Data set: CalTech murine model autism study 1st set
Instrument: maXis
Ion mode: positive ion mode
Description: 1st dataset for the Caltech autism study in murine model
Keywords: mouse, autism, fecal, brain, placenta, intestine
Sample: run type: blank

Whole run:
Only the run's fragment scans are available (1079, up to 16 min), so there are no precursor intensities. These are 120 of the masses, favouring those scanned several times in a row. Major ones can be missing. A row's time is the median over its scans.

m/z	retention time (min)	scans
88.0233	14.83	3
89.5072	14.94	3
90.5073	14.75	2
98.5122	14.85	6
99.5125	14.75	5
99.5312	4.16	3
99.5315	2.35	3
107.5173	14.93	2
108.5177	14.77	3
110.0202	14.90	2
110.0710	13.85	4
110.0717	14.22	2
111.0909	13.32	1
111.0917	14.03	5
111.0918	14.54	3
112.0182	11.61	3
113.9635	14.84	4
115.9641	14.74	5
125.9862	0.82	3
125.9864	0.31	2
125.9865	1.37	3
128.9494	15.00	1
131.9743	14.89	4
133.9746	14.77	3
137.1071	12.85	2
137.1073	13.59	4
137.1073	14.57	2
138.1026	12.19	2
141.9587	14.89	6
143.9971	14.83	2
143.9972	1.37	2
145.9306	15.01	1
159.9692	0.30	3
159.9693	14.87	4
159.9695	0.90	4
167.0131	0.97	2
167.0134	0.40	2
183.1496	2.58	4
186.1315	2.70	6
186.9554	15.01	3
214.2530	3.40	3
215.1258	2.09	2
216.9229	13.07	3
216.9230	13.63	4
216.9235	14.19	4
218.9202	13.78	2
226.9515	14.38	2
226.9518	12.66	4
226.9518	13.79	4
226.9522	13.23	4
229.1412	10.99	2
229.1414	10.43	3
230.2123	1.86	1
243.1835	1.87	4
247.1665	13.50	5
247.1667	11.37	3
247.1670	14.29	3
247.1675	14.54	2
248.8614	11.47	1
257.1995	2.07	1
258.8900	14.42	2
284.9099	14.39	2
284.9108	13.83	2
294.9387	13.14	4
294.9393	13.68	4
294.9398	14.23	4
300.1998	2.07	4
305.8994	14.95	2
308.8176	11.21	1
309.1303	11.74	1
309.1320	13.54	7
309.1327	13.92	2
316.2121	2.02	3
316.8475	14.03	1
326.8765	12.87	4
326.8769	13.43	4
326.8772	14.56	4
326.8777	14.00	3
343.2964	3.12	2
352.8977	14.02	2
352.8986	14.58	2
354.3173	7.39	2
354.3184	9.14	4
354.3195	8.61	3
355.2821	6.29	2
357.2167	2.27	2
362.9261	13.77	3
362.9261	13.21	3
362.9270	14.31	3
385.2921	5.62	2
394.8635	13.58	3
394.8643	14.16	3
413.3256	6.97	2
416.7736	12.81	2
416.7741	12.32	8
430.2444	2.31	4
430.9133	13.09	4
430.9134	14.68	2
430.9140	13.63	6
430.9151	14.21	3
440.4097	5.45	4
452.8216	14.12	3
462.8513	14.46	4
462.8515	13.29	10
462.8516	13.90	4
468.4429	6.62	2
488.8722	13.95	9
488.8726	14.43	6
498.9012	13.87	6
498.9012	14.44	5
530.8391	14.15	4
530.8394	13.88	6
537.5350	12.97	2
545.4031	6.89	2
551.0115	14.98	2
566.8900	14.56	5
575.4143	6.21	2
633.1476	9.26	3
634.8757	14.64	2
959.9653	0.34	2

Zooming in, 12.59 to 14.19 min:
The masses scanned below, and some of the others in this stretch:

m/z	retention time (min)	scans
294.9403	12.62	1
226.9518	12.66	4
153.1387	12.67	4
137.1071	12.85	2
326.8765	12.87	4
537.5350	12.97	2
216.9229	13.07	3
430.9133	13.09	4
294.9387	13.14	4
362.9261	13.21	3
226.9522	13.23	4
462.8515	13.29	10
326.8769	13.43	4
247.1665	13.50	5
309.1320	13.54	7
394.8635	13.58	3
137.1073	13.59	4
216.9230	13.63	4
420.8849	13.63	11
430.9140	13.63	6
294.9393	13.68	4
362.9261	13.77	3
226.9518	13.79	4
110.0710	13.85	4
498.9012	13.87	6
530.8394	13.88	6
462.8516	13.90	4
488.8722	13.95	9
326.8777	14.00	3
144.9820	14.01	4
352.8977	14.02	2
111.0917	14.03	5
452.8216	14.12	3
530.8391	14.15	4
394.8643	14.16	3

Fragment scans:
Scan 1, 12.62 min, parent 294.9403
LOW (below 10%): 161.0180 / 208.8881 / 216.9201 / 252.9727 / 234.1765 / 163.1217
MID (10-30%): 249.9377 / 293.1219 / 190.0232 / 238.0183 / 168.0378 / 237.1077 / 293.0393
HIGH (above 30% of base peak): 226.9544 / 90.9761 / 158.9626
Likely salt cluster ion. Estimated probability 0.80.

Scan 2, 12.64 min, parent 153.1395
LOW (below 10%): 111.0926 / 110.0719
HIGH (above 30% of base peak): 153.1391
Tentative composition C9H17N2+. A better scan would help confirm this.

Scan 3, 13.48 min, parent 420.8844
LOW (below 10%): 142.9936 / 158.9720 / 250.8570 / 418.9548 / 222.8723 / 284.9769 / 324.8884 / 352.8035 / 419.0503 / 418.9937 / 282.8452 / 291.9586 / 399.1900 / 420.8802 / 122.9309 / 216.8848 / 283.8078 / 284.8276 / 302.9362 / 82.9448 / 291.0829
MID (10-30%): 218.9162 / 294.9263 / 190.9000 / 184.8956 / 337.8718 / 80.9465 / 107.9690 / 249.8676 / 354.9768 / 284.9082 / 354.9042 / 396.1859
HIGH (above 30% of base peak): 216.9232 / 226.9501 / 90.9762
Likely inorganic or metal-containing ion. A better scan would help confirm this. Estimated probability 0.74.

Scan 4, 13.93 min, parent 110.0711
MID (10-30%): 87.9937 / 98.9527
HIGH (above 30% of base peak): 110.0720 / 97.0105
Likely formula C5H7N3 ([M+H]+, ion C5H8N3+).

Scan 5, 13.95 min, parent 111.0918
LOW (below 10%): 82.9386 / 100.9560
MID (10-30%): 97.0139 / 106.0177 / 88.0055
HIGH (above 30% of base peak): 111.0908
Tentative composition C6H11N2+.

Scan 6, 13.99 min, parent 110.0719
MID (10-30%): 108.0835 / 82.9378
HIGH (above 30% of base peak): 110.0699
Tentative composition C5H8N3+. A better scan would help confirm this.

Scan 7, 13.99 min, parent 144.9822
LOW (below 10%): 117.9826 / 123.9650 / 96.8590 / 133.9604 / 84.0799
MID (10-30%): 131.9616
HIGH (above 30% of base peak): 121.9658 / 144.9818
Likely inorganic or metal-containing ion. Estimated probability 0.80.

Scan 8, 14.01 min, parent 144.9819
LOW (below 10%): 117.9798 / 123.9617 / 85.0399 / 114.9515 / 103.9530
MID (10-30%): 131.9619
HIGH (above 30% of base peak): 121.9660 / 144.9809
Likely inorganic or metal-containing ion. Estimated probability 0.80.

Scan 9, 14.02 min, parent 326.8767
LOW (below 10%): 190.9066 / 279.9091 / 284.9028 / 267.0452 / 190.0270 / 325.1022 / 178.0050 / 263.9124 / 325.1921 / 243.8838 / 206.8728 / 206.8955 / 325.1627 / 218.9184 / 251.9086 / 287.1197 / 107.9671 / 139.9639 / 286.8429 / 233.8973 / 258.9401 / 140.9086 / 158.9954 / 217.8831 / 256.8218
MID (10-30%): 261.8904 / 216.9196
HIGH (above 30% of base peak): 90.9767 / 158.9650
Reads as salt cluster ion (C2H4O4Cl2F3Na3K+). Estimated probability 0.97.

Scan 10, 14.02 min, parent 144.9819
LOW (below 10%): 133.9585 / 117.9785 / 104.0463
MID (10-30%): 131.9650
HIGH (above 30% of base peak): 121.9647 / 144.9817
Likely inorganic or metal-containing ion. Estimated probability 0.80.

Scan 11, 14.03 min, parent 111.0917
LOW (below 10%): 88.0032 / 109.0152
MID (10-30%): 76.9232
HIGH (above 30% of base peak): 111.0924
Tentative composition C6H11N2+.

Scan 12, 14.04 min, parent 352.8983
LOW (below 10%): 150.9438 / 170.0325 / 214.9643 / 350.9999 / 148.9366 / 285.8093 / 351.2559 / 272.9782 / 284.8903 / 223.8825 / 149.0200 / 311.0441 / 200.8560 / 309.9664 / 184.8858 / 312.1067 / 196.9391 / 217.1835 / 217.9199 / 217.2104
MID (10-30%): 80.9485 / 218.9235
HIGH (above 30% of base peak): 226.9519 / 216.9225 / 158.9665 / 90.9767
Likely inorganic or metal-containing ion. Estimated probability 0.80.

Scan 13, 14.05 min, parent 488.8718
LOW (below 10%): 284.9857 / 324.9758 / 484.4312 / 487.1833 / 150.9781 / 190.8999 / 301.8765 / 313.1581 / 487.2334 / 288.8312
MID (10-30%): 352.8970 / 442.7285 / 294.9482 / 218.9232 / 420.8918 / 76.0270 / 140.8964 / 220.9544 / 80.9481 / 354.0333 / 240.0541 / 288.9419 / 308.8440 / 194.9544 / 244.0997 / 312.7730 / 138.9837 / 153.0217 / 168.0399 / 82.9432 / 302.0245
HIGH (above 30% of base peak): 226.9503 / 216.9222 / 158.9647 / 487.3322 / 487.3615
Likely inorganic or metal-containing ion. A better scan would help confirm this. Estimated probability 0.54.

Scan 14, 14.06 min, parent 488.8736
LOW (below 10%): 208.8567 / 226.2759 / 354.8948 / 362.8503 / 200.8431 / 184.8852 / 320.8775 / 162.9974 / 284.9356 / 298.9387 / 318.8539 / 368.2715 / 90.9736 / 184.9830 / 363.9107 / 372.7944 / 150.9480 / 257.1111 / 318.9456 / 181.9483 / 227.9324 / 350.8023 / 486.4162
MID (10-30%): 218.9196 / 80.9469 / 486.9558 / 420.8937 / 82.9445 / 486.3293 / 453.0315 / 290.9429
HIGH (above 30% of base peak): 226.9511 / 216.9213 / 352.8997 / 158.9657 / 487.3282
Likely inorganic or metal-containing ion. A better scan would help confirm this. Estimated probability 0.67.

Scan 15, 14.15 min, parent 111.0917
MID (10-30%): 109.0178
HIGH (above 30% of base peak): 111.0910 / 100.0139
Tentative composition C6H11N2+. A better scan would help confirm this.

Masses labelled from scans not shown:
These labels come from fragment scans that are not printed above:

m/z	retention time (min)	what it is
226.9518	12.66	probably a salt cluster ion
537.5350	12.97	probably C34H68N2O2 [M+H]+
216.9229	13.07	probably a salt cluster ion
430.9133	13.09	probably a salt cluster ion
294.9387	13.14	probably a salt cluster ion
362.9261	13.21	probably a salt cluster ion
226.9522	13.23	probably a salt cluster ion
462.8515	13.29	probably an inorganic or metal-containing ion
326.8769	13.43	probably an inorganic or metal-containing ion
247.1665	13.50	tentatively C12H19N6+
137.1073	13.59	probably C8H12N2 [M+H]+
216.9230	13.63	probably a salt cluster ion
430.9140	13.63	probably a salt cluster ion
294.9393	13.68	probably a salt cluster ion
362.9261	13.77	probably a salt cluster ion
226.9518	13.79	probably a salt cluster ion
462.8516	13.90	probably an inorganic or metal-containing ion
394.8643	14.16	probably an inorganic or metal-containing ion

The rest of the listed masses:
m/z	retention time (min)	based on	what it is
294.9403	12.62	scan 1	probably a salt cluster ion
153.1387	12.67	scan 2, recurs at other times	tentatively C9H17N2+ (perhaps background, or a peak's tail)
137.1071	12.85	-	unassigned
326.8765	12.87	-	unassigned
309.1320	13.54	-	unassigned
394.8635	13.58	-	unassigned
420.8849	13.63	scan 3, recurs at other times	probably an inorganic or metal-containing ion (perhaps background, or a peak's tail)
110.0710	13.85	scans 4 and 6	probably C5H7N3 [M+H]+
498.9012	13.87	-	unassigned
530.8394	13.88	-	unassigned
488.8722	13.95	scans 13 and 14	probably an inorganic or metal-containing ion
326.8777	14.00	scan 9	probably a salt cluster ion
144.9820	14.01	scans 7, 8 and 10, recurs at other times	probably an inorganic or metal-containing ion (perhaps background, or a peak's tail)
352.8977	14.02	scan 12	probably an inorganic or metal-containing ion
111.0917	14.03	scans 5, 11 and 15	tentatively C6H11N2+
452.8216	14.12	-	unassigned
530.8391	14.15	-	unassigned